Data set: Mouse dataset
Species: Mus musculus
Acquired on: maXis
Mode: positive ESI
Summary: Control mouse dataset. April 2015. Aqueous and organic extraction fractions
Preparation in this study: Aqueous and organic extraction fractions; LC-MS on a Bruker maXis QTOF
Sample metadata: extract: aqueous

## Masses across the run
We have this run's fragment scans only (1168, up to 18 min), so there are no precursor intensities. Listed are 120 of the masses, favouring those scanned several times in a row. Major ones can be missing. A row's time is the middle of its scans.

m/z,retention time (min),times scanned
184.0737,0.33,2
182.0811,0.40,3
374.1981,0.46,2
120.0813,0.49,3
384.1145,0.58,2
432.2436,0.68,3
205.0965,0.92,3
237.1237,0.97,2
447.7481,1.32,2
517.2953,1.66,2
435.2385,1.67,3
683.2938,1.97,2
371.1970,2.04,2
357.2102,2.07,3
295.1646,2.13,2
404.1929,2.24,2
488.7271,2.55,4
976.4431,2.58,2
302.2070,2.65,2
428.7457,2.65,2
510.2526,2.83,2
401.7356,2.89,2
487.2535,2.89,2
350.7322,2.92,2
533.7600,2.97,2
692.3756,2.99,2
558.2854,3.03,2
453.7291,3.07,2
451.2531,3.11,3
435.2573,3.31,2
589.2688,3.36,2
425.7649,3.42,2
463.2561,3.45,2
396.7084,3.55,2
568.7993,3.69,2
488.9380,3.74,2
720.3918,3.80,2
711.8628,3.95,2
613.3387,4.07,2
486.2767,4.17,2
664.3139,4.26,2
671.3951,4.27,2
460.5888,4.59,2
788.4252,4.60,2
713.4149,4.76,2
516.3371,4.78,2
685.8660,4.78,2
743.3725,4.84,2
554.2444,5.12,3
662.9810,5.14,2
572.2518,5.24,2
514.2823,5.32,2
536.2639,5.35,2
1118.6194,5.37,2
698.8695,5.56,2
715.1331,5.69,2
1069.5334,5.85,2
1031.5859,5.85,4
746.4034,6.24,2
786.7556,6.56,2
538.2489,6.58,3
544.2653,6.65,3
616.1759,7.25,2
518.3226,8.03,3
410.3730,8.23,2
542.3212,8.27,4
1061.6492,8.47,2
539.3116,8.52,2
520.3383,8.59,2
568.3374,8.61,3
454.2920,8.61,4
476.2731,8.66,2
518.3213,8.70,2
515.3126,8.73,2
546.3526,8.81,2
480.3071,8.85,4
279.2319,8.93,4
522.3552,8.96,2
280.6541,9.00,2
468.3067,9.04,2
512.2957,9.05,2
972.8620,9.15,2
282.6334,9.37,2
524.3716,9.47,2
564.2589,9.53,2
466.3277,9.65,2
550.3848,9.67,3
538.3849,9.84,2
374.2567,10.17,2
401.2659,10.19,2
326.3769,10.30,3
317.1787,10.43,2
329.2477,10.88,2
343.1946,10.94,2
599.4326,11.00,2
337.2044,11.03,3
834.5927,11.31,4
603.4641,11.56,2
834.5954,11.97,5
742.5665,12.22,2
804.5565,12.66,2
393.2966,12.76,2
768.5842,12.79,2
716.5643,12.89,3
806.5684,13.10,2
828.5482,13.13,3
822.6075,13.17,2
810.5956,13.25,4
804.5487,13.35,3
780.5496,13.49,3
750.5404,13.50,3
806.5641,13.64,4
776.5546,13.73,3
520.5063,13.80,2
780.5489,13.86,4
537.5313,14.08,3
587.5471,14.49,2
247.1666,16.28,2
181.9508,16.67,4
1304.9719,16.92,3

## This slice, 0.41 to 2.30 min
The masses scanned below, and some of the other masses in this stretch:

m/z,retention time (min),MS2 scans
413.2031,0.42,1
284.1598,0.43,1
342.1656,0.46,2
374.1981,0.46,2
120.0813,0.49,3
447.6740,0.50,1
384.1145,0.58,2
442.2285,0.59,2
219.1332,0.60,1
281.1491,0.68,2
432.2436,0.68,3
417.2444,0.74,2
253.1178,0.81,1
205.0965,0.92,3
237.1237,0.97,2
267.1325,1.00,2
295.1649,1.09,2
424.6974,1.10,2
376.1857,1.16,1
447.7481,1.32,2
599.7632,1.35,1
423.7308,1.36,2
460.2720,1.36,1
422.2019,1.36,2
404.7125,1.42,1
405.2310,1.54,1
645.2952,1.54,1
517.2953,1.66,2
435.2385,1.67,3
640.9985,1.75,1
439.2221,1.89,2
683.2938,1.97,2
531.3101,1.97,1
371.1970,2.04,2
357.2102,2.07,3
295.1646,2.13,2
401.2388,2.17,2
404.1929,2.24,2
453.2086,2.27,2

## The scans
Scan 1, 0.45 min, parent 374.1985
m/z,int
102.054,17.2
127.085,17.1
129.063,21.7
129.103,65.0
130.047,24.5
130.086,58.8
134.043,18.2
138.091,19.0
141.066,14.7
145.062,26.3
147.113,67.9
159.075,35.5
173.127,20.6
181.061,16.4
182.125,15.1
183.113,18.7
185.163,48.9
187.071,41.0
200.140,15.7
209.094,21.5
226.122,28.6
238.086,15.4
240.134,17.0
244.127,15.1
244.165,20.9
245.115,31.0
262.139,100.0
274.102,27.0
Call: By mass alone: 102.054 C4H8NO2+.

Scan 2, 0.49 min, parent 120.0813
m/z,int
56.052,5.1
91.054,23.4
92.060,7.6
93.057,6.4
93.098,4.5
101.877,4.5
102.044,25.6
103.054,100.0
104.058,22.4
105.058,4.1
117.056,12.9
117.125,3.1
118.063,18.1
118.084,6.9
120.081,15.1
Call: Tentative composition C8H10N+. This scan alone may not settle the call. Confidence 0.86.
Peaks:
- 103.054 C8H7+ (loss of NH3)
- 91.054 C7H7+ (loss of CH3N)

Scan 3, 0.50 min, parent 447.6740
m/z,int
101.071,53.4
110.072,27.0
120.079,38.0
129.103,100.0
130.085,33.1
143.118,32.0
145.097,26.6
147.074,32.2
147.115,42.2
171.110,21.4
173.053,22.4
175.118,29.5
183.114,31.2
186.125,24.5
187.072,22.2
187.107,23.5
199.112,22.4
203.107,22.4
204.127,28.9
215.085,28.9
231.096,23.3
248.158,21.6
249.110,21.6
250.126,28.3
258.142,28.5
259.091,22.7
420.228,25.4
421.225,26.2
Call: By mass alone: 101.071 C4H9N2O+.

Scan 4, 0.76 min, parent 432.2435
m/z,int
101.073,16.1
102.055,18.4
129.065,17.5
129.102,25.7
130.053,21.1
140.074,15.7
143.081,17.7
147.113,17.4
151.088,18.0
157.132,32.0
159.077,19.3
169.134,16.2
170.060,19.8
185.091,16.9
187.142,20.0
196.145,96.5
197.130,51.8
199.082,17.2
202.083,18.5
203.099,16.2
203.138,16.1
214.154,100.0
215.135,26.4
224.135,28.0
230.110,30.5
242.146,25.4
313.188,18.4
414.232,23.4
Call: Ion C18H34N5O7+, likely [M+H]+ of C18H33N5O7; structure open. This scan alone may not settle the call. Confidence 0.84.
Peaks:
- 414.232 C18H32N5O6+ (loss of H2O)
- 313.188 C14H25N4O4+
- 242.146 C6H20N5O5+
- 224.135 C6H18N5O4+
- 214.154 C10H20N3O2+
- 203.138 C9H19N2O3+
- 202.083 C7H12N3O4+
- 196.145 C10H18N3O+
- 185.091 C8H13N2O3+
- 170.060 C11H8NO+
- 169.134 C9H17N2O+
- 159.077 C6H11N2O3+
- 147.113 C6H15N2O2+
- 143.081 C6H11N2O2+
- 130.053 C8H6N2+•
- 129.065 C5H9N2O2+
- 102.055 C4H8NO2+
Possible structures for C18H33N5O7 [M+H]+ (probability):
- 11% CC(C)CC(NC(=O)C(N)CCC(N)=O)C(=O)NC(C)C(=O)NC(C(=O)O)C(C)O (in silico)
- 89% other

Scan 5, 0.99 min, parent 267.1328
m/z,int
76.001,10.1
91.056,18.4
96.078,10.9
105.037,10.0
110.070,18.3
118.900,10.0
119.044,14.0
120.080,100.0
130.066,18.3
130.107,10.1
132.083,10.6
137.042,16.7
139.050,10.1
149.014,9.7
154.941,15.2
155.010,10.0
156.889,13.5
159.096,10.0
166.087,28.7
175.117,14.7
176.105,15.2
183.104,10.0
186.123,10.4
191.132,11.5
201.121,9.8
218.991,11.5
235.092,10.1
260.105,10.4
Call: Tentative composition C13H19N2O4+. This scan alone may not settle the call.

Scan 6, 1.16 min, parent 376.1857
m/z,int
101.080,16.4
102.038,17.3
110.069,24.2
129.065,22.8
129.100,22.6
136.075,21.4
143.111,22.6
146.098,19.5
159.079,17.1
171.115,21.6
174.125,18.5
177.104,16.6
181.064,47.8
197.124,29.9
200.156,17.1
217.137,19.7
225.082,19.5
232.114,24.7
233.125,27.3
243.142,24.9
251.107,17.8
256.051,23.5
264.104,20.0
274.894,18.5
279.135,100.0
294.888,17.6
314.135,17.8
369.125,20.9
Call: Losses from the precursor: C6H8O6 to 200.156. By mass alone: 129.065 C5H9N2O2+.

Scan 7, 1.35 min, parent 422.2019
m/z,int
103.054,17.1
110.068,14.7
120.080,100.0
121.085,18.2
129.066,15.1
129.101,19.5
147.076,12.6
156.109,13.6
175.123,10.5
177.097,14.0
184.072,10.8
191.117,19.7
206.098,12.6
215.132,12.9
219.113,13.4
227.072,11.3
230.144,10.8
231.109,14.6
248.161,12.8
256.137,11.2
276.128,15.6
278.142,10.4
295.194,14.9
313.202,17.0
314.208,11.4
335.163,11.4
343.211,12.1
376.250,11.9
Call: Ion C19H28N5O6+, likely [M+H]+ of C19H27N5O6; structure open. This scan alone may not settle the call. Confidence 0.75.
Peaks:
- 313.202 C18H25N4O+
- 278.142 C18H18N2O+•
- 276.128 C9H18N5O5+
- 248.161 C10H22N3O4+
- 231.109 C8H15N4O4+
- 227.072 C17H9N+•
- 219.113 C12H15N2O2+
- 191.117 C11H15N2O+
- 177.097 C5H13N4O3+
- 175.123 C11H15N2+
- 147.076 C5H11N2O3+
- 129.066 C5H9N2O2+
- 103.054 C8H7+

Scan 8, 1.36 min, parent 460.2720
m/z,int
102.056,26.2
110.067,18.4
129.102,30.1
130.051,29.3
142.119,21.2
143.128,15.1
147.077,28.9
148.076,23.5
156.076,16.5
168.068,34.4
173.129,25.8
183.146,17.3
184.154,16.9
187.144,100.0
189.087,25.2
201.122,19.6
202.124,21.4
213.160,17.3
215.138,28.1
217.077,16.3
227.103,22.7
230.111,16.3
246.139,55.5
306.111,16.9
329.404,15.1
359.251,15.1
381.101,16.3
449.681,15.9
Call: By mass alone: 143.128 C6H15N4+, 102.056 C4H8NO2+.

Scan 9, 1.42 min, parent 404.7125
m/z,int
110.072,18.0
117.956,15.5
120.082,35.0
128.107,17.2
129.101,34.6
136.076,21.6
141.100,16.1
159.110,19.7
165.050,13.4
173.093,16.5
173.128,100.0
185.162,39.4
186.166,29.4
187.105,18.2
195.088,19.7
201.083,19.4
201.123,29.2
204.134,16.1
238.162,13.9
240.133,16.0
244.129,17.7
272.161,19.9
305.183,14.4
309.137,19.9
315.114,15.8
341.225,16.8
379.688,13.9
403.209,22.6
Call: By mass alone: 128.107 C7H14NO+.

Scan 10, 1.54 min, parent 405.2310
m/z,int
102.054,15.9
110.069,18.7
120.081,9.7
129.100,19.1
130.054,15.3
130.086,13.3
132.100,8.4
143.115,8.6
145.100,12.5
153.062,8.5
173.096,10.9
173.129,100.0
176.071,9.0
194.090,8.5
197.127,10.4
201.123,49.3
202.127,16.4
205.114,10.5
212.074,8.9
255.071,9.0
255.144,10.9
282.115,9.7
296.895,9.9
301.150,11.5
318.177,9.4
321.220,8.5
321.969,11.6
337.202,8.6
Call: Tentative composition C17H33N4O7+. This scan alone may not settle the call. Confidence 0.62.
Peaks:
- 301.150 C12H21N4O5+
- 201.123 C9H17N2O3+
- 197.127 C10H17N2O2+
- 176.071 C10H10NO2+
- 173.129 C8H17N2O2+
- 173.096 C12H13O+
- 145.100 C11H13+
- 130.086 C6H12NO2+

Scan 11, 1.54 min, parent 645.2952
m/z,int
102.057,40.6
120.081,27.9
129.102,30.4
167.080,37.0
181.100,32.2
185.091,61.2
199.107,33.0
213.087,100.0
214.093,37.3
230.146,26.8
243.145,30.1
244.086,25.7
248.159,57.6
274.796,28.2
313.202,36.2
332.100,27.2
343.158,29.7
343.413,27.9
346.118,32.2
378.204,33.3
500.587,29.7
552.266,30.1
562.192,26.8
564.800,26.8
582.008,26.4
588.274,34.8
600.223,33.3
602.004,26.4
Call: Formula candidates: C28H45N4O13+ 0.12.

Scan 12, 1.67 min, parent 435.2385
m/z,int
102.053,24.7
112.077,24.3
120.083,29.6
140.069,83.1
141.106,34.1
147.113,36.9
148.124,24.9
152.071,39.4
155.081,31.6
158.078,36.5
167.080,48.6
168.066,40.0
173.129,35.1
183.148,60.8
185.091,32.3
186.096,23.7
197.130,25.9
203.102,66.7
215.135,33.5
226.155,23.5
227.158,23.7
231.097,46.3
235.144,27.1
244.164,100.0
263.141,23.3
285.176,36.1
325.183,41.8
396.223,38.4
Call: Reads as magnesium adduct ion (MgC15H38N3O8Na+). Confidence 0.59.

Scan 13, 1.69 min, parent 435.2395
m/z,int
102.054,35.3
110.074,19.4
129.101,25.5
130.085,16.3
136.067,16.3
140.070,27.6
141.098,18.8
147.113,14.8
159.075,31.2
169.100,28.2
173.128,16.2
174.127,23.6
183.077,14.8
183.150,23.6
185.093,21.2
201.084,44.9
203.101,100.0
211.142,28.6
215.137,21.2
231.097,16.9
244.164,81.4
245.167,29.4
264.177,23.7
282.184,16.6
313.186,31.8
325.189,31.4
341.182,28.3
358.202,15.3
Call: By mass alone: 174.127 C12H16N+, 102.054 C4H8NO2+.

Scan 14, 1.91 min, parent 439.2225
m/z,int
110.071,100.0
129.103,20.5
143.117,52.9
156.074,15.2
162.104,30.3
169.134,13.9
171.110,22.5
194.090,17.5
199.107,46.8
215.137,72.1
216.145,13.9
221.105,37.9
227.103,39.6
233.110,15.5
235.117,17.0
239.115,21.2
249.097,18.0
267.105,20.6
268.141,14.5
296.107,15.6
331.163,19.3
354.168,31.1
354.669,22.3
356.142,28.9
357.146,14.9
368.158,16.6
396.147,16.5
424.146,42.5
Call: Unassigned.

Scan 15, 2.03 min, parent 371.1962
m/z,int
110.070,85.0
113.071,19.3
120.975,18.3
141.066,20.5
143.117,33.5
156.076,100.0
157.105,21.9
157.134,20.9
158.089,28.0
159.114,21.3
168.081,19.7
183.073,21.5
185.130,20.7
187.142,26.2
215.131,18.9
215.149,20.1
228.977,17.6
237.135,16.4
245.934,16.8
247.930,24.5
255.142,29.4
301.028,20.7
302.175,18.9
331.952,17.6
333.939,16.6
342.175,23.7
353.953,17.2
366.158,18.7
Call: Tentative composition C21H27N2O4+. Much of the strong signal is not assigned to this ion.

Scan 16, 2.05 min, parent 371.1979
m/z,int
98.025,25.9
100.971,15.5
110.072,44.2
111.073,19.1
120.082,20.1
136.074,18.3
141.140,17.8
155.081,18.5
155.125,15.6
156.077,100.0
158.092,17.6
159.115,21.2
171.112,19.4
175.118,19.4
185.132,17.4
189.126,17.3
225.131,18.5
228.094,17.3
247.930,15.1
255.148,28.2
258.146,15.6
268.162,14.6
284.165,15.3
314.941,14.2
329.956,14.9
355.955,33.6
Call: By mass alone: 98.025 C4H4NO2+.

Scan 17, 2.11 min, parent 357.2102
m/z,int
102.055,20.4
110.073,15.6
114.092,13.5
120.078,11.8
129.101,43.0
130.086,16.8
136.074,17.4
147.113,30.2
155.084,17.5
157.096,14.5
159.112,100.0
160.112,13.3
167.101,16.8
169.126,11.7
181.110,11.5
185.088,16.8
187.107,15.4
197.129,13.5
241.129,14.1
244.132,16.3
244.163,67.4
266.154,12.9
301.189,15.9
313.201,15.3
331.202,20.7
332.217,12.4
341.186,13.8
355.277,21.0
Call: Tentative composition C16H29N4O5+. The call may need more than this one scan. Confidence 0.68.
Peaks:
- 313.201 C15H27N3O4+•
- 266.154 C16H18N4+•
- 244.132 C15H18NO2+
- 241.129 C10H17N4O3+
- 197.129 C10H17N2O2+
- 187.107 C8H15N2O3+
- 181.110 C10H15NO2+•
- 167.101 C5H15N2O4+
- 160.112 C11H14N+
- 159.112 C7H15N2O2+
- 157.096 C7H13N2O2+
- 155.084 C12H11+
- 147.113 C6H15N2O2+
- 136.074 C6H8N4+•
- 130.086 C6H12NO2+
- 114.092 C6H12NO+
- 102.055 C4H8NO2+
Possible structures for C16H28N4O5 [M+H]+ (probability):
- 6% CC(C)CC(N)C(=O)NCC(=O)N1CCCC1C(=O)NC(C)C(=O)O (in silico)
- 5% CCC(C)C(N)C(=O)NCC(=O)N1CCCC1C(=O)NC(C)C(=O)O (in silico)
- 89% other

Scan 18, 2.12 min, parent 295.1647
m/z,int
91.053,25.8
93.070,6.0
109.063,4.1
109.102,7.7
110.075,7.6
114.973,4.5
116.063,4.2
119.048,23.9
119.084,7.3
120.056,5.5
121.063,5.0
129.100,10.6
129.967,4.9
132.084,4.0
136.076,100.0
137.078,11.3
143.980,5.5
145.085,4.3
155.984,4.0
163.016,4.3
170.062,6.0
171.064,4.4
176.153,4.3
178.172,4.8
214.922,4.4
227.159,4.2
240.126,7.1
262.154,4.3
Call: Tentatively H-Tyr-Leu-OH, CC(C)CC(NC(=O)C(N)Cc1ccc(O)cc1)C(=O)O or a related isomer (C15H22N2O4, [M+H]+). Confidence 0.60. Likely class: Carboxylic acids and derivatives.
Peaks:
- 171.064 C8H11O4+
- 145.085 C7H13O3+
- 136.076 C8H10NO+
- 119.048 C8H7O+
- 109.102 C8H13+
- 93.070 C7H9+
Possible structures for C15H22N2O4 [M+H]+ (probability):
- 8% H-Tyr-Leu-OH, CC(C)CC(NC(=O)C(N)Cc1ccc(O)cc1)C(=O)O
- 7% H-Tyr-Ile-OH, CCC(C)C(NC(=O)C(N)Cc1ccc(O)cc1)C(=O)O
- 85% other

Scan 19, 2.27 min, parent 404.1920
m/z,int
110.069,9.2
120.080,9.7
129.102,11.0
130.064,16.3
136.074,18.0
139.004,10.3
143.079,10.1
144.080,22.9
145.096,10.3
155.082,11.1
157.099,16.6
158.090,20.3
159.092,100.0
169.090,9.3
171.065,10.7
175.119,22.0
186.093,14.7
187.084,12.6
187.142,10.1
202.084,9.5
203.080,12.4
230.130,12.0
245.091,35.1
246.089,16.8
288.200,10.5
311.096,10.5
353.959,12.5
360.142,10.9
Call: By mass alone: 145.096 C6H13N2O2+, 144.080 C10H10N+.

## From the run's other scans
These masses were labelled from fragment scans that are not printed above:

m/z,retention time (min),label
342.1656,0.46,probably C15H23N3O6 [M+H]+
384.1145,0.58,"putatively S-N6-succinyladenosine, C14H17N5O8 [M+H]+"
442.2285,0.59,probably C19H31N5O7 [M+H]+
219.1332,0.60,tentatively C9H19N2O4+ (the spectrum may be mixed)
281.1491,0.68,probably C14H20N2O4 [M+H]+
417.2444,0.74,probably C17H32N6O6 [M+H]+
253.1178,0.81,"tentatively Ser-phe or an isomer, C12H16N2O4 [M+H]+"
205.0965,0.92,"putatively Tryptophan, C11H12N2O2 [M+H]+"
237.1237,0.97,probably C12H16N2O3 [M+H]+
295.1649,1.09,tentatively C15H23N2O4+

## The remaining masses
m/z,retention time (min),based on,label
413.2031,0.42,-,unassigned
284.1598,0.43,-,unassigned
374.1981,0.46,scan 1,unassigned
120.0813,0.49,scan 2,tentatively C8H10N+
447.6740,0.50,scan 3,unassigned
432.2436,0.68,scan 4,probably C18H33N5O7 [M+H]+
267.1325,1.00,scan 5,tentatively C13H19N2O4+
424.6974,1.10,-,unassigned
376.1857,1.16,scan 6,unassigned
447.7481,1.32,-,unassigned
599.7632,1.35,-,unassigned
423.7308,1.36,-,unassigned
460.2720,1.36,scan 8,unassigned
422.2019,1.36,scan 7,probably C19H27N5O6 [M+H]+
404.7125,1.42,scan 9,unassigned
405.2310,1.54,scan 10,tentatively C17H33N4O7+
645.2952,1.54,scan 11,unassigned
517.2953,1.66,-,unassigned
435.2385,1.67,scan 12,probably a magnesium adduct ion
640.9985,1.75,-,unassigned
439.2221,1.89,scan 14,unassigned
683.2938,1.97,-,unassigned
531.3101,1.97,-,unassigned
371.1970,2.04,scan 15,tentatively C21H27N2O4+ (the spectrum may be mixed)
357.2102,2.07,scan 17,tentatively C16H29N4O5+
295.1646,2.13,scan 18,"tentatively H-Tyr-Leu-OH or an isomer, C15H22N2O4 [M+H]+"
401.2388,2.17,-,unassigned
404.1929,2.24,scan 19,unassigned
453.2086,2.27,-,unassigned